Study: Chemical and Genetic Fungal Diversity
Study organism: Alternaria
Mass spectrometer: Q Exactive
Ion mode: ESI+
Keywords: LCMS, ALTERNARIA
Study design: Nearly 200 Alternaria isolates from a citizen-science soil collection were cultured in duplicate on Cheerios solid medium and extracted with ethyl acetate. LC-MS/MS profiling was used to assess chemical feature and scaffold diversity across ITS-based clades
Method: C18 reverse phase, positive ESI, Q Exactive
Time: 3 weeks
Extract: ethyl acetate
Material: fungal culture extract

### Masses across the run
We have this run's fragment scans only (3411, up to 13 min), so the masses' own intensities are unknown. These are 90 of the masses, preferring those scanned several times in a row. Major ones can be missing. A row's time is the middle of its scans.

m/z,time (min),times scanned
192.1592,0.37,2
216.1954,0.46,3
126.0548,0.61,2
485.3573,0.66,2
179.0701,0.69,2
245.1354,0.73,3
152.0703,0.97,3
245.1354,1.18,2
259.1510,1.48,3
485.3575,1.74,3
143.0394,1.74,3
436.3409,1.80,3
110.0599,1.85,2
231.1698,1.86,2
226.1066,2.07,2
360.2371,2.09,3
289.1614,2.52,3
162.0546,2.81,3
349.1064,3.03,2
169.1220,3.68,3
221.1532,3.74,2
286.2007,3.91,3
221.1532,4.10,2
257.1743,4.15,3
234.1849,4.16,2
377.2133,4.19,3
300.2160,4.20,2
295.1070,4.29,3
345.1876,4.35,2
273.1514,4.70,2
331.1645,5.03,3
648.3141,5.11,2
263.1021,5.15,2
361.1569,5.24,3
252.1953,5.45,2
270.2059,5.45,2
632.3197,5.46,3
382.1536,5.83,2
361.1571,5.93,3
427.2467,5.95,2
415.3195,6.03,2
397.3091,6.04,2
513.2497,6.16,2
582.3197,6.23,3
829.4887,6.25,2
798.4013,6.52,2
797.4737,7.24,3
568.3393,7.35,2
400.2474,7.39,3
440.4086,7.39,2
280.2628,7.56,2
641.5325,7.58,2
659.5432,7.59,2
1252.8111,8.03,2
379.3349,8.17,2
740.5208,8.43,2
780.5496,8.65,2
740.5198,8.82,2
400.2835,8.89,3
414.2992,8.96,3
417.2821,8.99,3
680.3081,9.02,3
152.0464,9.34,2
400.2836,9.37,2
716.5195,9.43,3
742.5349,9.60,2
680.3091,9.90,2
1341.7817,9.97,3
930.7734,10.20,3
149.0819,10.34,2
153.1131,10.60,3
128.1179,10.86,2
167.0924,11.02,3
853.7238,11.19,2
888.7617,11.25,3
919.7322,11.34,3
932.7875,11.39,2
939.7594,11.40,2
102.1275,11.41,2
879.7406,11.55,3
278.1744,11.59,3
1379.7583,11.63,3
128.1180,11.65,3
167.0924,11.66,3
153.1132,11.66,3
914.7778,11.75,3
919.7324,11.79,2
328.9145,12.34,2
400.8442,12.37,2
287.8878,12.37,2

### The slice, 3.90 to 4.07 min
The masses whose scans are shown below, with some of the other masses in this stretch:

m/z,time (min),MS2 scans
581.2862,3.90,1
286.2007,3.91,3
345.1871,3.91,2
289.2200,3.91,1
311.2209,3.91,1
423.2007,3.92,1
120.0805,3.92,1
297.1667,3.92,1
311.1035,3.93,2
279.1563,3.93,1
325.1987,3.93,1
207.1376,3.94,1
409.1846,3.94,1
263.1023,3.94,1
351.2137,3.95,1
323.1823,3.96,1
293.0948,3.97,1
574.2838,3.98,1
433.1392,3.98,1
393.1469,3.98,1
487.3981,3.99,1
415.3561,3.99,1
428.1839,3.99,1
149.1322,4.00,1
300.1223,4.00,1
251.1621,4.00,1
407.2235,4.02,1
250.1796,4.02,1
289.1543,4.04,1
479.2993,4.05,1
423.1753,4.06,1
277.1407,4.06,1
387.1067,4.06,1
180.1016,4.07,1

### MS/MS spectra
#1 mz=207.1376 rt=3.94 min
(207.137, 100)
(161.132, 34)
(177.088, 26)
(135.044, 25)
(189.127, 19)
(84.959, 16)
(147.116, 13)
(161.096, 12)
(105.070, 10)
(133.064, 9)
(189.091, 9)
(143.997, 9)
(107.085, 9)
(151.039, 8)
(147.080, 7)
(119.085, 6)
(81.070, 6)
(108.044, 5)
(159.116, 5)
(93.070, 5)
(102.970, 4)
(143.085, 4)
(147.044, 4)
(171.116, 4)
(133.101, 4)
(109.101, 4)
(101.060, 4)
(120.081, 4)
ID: Mass differences fit H2O to 189.127, CH2O2 to 161.132, C2H6O to 161.096, C2H4O2 to 147.116. Fragments with one fitting formula: 161.132 C12H17+, 159.116 C12H15+, 147.116 C11H15+, 133.101 C10H13+, 119.085 C9H11+, 109.101 C8H13+, 107.085 C8H11+, 105.070 C8H9+, 101.060 C5H9O2+, 93.070 C7H9+, 81.070 C6H9+. No formula scored well. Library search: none.

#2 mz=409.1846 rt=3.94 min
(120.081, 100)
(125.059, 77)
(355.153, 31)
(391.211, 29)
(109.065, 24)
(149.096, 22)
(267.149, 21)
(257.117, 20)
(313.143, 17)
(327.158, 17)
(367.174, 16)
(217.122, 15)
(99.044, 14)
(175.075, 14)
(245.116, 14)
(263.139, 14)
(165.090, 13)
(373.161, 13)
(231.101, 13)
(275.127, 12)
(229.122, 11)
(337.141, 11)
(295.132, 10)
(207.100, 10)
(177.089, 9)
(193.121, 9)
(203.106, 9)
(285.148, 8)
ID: Mass differences fit C2H2O to 367.174, 3 H2O to 355.153, C6H12O6 to 229.122. Fragments with one fitting formula: 149.096 C10H13O+, 125.059 C7H9O2+, 120.081 C8H10N+, 109.065 C7H9O+, 99.044 C5H7O2+. No formula scored well. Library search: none.

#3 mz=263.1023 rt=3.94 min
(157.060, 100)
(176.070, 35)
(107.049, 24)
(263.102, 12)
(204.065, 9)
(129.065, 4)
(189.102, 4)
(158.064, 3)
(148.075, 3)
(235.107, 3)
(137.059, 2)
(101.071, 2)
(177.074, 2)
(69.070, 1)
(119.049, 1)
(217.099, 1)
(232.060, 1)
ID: Ion C13H15N2O4+, likely [M+H]+ of C13H14N2O4; structure open. Estimated probability 0.92.
Ranked candidates for C13H14N2O4 [M+H]+:
- CN1C(=O)C(=O)N(C)C(Cc2ccc(O)cc2)C1=O (in silico): 21%
- not listed: 79%
Assigned peaks:
- 263.102 C13H15N2O4+ precursor
- 204.065 C11H10NO3+ loss of C2H5NO
- 176.070 C10H10NO2+ loss of C3H5NO2
- 157.060 C6H9N2O3+ loss of C7H6O
- 107.049 C7H7O+ loss of C6H8N2O3

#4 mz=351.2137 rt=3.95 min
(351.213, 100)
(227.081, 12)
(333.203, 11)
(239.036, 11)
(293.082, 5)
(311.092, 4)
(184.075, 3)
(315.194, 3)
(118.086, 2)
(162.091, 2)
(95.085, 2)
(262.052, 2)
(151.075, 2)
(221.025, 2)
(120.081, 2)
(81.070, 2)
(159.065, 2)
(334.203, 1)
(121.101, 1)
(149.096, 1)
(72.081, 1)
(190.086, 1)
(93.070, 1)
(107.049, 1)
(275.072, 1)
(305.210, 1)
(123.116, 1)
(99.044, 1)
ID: Mass differences fit H2O to 333.203. Fragments with one fitting formula: 162.091 C10H12NO+, 159.065 C7H11O4+, 151.075 C9H11O2+, 149.096 C10H13O+, 123.116 C9H15+, 121.101 C9H13+, 120.081 C8H10N+, 118.086 C5H12NO2+, 107.049 C7H7O+, 99.044 C5H7O2+, 95.085 C7H11+, 93.070 C7H9+, 81.070 C6H9+, 72.081 C4H10N+. No formula scored well. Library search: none.

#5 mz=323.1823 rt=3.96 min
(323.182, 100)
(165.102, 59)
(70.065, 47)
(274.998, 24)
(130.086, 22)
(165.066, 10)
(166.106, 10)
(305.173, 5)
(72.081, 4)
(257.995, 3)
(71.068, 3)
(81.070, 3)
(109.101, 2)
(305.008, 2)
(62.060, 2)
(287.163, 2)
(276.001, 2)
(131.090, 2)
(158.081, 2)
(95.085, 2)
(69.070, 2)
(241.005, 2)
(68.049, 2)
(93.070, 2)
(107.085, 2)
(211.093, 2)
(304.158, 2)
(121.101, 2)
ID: Fragments with one fitting formula: 165.102 C9H13N2O+, 130.086 C6H12NO2+, 81.070 C6H9+, 72.081 C4H10N+, 70.065 C4H8N+. No formula scored well. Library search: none.

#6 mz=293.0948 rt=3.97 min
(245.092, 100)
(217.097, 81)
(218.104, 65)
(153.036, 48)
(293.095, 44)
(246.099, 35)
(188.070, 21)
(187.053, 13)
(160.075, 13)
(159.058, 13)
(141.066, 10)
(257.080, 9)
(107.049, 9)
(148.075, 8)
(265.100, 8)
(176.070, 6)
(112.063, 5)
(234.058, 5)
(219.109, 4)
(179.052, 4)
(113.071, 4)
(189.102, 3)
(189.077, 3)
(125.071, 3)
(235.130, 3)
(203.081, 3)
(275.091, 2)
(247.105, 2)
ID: Ion C14H17N2O3S+, likely [M+H]+ of C14H16N2O3S; structure open. Estimated probability 1.00. Class: Carboxylic acids and derivatives.
Ranked candidates for C14H16N2O3S [M+H]+:
- CSC1C(=O)N(C)C(=Cc2ccc(O)cc2)C(=O)N1C (in silico): 15%
- not listed: 85%
Assigned peaks:
- 293.095 C14H17N2O3S+ precursor
- 265.100 C13H17N2O2S+ loss of CO
- 246.099 C13H14N2O3+•
- 245.092 C13H13N2O3+ loss of CH4S
- 234.058 C12H12NO2S+ loss of C2H5NO
- 218.104 C12H14N2O2+•
- 217.097 C12H13N2O2+ loss of C2H4OS
- 188.070 C11H10NO2+ loss of C3H7NOS
- 187.053 C7H11N2O2S+ loss of C7H6O
- 176.070 C10H10NO2+ loss of C4H7NOS
- 160.075 C10H10NO+ loss of C4H7NO2S
- 159.058 C6H11N2OS+ loss of C8H6O2
- 153.036 C8H9OS+ loss of C6H8N2O2
- 148.075 C9H10NO+ loss of C5H7NO2S
- 141.066 C6H9N2O2+ loss of C8H8OS
- 107.049 C7H7O+ loss of C7H10N2O2S

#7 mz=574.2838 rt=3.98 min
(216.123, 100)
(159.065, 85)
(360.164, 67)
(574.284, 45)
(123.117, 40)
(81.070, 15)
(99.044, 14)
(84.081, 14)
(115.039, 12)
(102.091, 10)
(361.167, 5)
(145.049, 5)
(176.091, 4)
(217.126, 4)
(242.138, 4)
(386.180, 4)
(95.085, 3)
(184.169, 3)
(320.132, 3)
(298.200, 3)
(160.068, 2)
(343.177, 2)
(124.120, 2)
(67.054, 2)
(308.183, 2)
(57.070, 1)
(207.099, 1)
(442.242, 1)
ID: Tentative composition C27H44NO12+. Estimated probability 0.78.
Assigned peaks:
- 574.284 C27H44NO12+ precursor
- 360.164 C16H26NO8+
- 216.123 C10H18NO4+
- 176.091 C7H14NO4+
- 159.065 C7H11O4+
- 145.049 C6H9O4+
- 123.117 C9H15+
- 115.039 C5H7O3+
- 102.091 C5H12NO+
- 99.044 C5H7O2+
- 84.081 C5H10N+
- 81.070 C6H9+

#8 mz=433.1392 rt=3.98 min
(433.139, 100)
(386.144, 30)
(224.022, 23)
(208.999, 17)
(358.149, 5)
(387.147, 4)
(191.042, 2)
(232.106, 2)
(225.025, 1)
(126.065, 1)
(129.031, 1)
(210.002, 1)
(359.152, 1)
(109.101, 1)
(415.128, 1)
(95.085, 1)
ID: Ranked ion formulas (unconfirmed): C19H26N2NaO6S+, score 0.11. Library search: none.

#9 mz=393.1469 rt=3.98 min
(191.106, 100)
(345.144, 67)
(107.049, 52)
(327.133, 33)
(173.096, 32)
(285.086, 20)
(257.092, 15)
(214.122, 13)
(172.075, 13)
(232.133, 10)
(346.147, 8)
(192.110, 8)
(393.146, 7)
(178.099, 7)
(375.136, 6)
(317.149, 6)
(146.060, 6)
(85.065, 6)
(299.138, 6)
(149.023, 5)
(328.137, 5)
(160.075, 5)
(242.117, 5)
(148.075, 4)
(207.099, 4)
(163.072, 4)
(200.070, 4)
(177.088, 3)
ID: Ion C19H25N2O5S+, likely [M+H]+ of C19H24N2O5S; structure open. Estimated probability 0.97.
Assigned peaks:
- 393.146 C19H25N2O5S+ precursor
- 375.136 C19H23N2O4S+ loss of H2O
- 345.144 C18H21N2O5+ loss of CH4S
- 327.133 C18H19N2O4+
- 317.149 C17H21N2O4+ loss of C2H4OS
- 299.138 C17H19N2O3+ loss of C2H6O2S
- 285.086 C15H13N2O4+
- 257.092 C14H13N2O3+ loss of C5H12O2S
- 242.117 C15H16NO2+ loss of C4H9NO3S
- 232.133 C14H18NO2+ loss of C5H7NO3S
- 214.122 C14H16NO+ loss of C5H9NO4S
- 191.106 C12H15O2+
- 173.096 C12H13O+
- 172.075 C11H10NO+
- 160.075 C10H10NO+
- 149.023 C8H5O3+
- 148.075 C9H10NO+
- 146.060 C9H8NO+
- 107.049 C7H7O+
- 85.065 C5H9O+

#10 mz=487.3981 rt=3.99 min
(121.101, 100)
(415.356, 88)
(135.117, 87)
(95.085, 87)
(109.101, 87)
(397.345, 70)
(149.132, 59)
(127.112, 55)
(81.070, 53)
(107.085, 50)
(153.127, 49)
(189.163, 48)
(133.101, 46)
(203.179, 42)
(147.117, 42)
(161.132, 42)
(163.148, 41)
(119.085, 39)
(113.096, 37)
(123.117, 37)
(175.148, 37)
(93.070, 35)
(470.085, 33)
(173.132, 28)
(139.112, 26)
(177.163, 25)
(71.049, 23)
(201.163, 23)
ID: Ion C28H55O6+, likely [M+H]+ of C28H54O6; structure open. Estimated probability 0.91. Class: Prenol lipids.
Assigned peaks:
- 415.356 C28H47O2+
- 397.345 C28H45O+
- 203.179 C15H23+
- 201.163 C15H21+
- 189.163 C14H21+
- 177.163 C13H21+
- 175.148 C13H19+
- 173.132 C13H17+
- 163.148 C12H19+
- 161.132 C12H17+
- 153.127 C10H17O+
- 149.132 C11H17+
- 147.117 C11H15+
- 139.112 C9H15O+
- 135.117 C10H15+
- 133.101 C10H13+
- 127.112 C8H15O+
- 123.117 C9H15+
- 121.101 C9H13+
- 119.085 C9H11+
- 113.096 C7H13O+
- 109.101 C8H13+
- 107.085 C8H11+
- 95.085 C7H11+
- 93.070 C7H9+
- 81.070 C6H9+
- 71.049 C4H7O+

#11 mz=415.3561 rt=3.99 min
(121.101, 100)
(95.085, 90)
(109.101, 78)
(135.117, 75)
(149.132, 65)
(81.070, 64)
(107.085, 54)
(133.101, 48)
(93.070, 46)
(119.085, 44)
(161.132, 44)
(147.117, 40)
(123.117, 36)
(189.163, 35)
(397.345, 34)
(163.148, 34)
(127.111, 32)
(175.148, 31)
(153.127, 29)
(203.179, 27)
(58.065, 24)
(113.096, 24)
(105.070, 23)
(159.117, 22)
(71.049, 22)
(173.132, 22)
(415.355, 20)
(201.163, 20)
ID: Composition C28H47O2+; not identified further. Estimated probability 1.00.
Assigned peaks:
- 415.355 C28H47O2+ precursor
- 397.345 C28H45O+ loss of H2O
- 203.179 C15H23+
- 201.163 C15H21+
- 189.163 C14H21+
- 175.148 C13H19+
- 173.132 C13H17+
- 163.148 C12H19+
- 161.132 C12H17+
- 159.117 C12H15+
- 153.127 C10H17O+
- 149.132 C11H17+
- 147.117 C11H15+
- 135.117 C10H15+
- 133.101 C10H13+
- 127.111 C8H15O+
- 123.117 C9H15+
- 121.101 C9H13+
- 119.085 C9H11+
- 113.096 C7H13O+
- 109.101 C8H13+
- 107.085 C8H11+
- 105.070 C8H9+
- 95.085 C7H11+
- 93.070 C7H9+
- 81.070 C6H9+
- 71.049 C4H7O+

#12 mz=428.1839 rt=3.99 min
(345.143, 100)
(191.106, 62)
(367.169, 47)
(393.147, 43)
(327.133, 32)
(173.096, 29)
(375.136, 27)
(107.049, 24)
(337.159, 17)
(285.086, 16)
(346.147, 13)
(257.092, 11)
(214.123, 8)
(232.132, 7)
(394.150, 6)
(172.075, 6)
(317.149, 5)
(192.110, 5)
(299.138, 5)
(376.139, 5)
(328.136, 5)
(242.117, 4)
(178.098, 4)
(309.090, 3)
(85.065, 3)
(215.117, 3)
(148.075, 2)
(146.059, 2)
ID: Mass differences fit H2O + NH3 to 393.147. Fragments with one fitting formula: 107.049 C7H7O+. Ranked ion formulas (unconfirmed): C19H30N3O6S+, score 0.35. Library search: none.

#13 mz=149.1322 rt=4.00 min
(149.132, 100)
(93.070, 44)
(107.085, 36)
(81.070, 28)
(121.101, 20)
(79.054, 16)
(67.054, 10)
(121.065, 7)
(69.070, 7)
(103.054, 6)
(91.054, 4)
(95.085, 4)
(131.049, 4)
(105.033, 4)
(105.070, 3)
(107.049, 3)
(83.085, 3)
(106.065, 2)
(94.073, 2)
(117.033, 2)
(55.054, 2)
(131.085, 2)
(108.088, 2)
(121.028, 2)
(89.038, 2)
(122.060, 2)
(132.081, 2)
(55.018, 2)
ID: Composition C11H17+; not identified further. Estimated probability 1.00.
Assigned peaks:
- 149.132 C11H17+ precursor
- 121.101 C9H13+ loss of C2H4
- 107.085 C8H11+ loss of C3H6
- 105.070 C8H9+ loss of C3H8
- 95.085 C7H11+ loss of C4H6
- 93.070 C7H9+ loss of C4H8
- 91.054 C7H7+ loss of C4H10
- 83.085 C6H11+ loss of C5H6
- 81.070 C6H9+ loss of C5H8
- 79.054 C6H7+ loss of C5H10
- 69.070 C5H9+ loss of C6H8
- 67.054 C5H7+ loss of C6H10
- 55.054 C4H7+ loss of C7H10

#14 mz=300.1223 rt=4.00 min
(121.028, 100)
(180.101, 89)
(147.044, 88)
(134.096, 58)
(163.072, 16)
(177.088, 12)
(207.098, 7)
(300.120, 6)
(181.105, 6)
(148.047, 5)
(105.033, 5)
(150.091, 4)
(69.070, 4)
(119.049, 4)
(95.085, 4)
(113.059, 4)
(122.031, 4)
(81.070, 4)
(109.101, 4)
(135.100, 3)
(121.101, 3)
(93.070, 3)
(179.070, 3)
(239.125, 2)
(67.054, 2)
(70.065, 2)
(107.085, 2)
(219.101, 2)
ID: Ion C17H18NO4+, likely [M+H]+ of C17H17NO4; structure open. Estimated probability 0.80.
Assigned peaks:
- 300.120 C17H18NO4+ precursor
- 180.101 C10H14NO2+ loss of C7H4O2
- 150.091 C9H12NO+ loss of C8H6O3
- 147.044 C9H7O2+ loss of C8H11NO2
- 134.096 C9H12N+ loss of C8H6O4
- 121.028 C7H5O2+ loss of C10H13NO2
- 119.049 C8H7O+ loss of C9H11NO3
- 113.059 C6H9O2+ loss of C11H9NO2
- 105.033 C7H5O+ loss of C10H13NO3
- 95.085 C7H11+
- 69.070 C5H9+

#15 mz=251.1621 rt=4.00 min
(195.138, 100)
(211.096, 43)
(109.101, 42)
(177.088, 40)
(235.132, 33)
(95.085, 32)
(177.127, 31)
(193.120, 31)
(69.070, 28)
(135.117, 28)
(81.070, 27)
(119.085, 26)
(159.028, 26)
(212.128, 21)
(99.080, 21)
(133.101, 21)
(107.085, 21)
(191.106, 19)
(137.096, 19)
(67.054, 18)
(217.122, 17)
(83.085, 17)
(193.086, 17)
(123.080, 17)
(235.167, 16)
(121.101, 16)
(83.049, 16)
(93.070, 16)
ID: Tentative composition C13H24NaO3+. Another ion of the same compound would help confirm this. Estimated probability 0.78.
Assigned peaks:
- 195.138 C12H19O2+
- 193.120 C10H18NaO2+ loss of C3H6O
- 177.127 C12H17O+
- 177.088 C9H14NaO2+ loss of C4H10O
- 137.096 C9H13O+
- 135.117 C10H15+
- 133.101 C10H13+
- 123.080 C8H11O+
- 121.101 C9H13+
- 119.085 C9H11+
- 109.101 C8H13+ loss of C5H11NaO3
- 107.085 C8H11+
- 99.080 C6H11O+ loss of C7H13NaO2
- 95.085 C7H11+ loss of C6H13NaO3
- 93.070 C7H9+
- 83.085 C6H11+ loss of C7H13NaO3
- 83.049 C5H7O+ loss of C8H17NaO2
- 81.070 C6H9+ loss of C7H15NaO3
- 69.070 C5H9+ loss of C8H15NaO3
- 67.054 C5H7+ loss of C8H17NaO3

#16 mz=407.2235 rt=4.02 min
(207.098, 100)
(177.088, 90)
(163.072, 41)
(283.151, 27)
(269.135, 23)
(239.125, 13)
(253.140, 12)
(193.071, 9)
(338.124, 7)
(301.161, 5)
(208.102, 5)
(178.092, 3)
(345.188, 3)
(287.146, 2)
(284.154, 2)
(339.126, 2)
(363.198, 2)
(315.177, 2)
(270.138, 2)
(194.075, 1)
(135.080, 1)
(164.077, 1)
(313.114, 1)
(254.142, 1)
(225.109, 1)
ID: Ion C15H31N6O7+, likely [M+H]+ of C15H30N6O7; structure open. Estimated probability 0.75.
Ranked candidates for C15H30N6O7 [M+H]+:
- COCOCN(COC)c1nc(N(CO)COC)nc(N(COC)COC)n1: 49%
- not listed: 51%
Assigned peaks:
- 301.161 C11H21N6O4+ loss of C4H10O3
- 207.098 C8H11N6O+
- 193.071 C8H9N4O2+
- 177.088 C7H9N6+
- 163.072 C6H7N6+

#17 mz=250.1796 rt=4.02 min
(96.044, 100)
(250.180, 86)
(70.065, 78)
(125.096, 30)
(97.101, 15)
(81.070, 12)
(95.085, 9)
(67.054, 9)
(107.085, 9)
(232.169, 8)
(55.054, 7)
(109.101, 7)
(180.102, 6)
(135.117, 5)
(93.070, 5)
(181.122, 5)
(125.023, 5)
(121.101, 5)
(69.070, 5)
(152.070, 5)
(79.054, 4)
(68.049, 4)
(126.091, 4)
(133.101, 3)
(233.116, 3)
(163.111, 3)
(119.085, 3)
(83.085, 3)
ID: Composition C15H24NO2+; not identified further. Estimated probability 1.00. Class: Organooxygen compounds.
Assigned peaks:
- 250.180 C15H24NO2+ precursor
- 232.169 C15H22NO+ loss of H2O
- 181.122 C11H17O2+ loss of C4H7N
- 180.102 C10H14NO2+ loss of C5H10
- 152.070 C8H10NO2+ loss of C7H14
- 135.117 C10H15+ loss of C5H9NO2
- 125.096 C8H13O+ loss of C7H11NO
- 121.101 C9H13+ loss of C6H11NO2
- 109.101 C8H13+ loss of C7H11NO2
- 107.085 C8H11+ loss of C7H13NO2
- 97.101 C7H13+ loss of C8H11NO2
- 96.044 C5H6NO+ loss of C10H18O
- 95.085 C7H11+ loss of C8H13NO2
- 93.070 C7H9+ loss of C8H15NO2
- 81.070 C6H9+ loss of C9H15NO2
- 79.054 C6H7+ loss of C9H17NO2
- 70.065 C4H8N+ loss of C11H16O2
- 69.070 C5H9+ loss of C10H15NO2
- 68.049 C4H6N+ loss of C11H18O2
- 67.054 C5H7+ loss of C10H17NO2
- 55.054 C4H7+ loss of C11H17NO2

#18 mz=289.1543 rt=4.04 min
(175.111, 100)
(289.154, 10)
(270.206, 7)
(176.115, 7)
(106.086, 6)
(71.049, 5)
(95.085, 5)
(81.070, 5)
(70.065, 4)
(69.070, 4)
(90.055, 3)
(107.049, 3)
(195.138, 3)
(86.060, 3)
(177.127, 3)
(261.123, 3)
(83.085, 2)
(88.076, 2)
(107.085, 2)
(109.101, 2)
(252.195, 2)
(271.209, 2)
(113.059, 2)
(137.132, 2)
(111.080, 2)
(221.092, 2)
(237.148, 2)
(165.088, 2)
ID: Ion C16H21N2O3+, likely [M+H]+ of C16H20N2O3; structure open. Estimated probability 0.88.
Assigned peaks:
- 289.154 C16H21N2O3+ precursor
- 175.111 C12H15O+ loss of C4H6N2O2
- 106.086 C4H12NO2+ loss of C12H9NO
- 95.085 C7H11+ loss of C9H10N2O3
- 81.070 C6H9+
- 71.049 C4H7O+
- 70.065 C4H8N+
- 69.070 C5H9+

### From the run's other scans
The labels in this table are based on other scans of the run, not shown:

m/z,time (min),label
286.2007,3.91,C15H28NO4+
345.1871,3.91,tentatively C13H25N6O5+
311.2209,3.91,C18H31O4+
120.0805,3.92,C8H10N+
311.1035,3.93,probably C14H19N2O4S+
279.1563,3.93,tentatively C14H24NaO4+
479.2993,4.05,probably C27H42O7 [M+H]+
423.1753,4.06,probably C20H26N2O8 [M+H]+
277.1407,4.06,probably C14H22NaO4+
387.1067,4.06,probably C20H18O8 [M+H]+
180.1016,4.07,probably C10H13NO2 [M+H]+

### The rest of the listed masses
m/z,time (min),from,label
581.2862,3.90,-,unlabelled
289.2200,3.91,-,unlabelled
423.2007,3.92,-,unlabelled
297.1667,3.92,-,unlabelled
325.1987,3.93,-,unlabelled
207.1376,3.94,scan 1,unlabelled
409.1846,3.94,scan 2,unlabelled
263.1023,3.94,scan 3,probably C13H14N2O4 [M+H]+
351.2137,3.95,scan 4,unlabelled
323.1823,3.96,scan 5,unlabelled
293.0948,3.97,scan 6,probably C14H16N2O3S [M+H]+
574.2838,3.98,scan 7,tentatively C27H44NO12+
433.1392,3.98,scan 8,unlabelled
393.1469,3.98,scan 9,probably C19H24N2O5S [M+H]+
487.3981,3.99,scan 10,probably C28H54O6 [M+H]+
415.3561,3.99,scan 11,C28H47O2+
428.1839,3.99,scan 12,unlabelled
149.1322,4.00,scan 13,C11H17+
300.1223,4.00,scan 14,probably C17H17NO4 [M+H]+
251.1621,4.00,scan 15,tentatively C13H24NaO3+
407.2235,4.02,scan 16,probably C15H30N6O7 [M+H]+
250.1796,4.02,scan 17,C15H24NO2+
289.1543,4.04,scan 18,probably C16H20N2O3 [M+H]+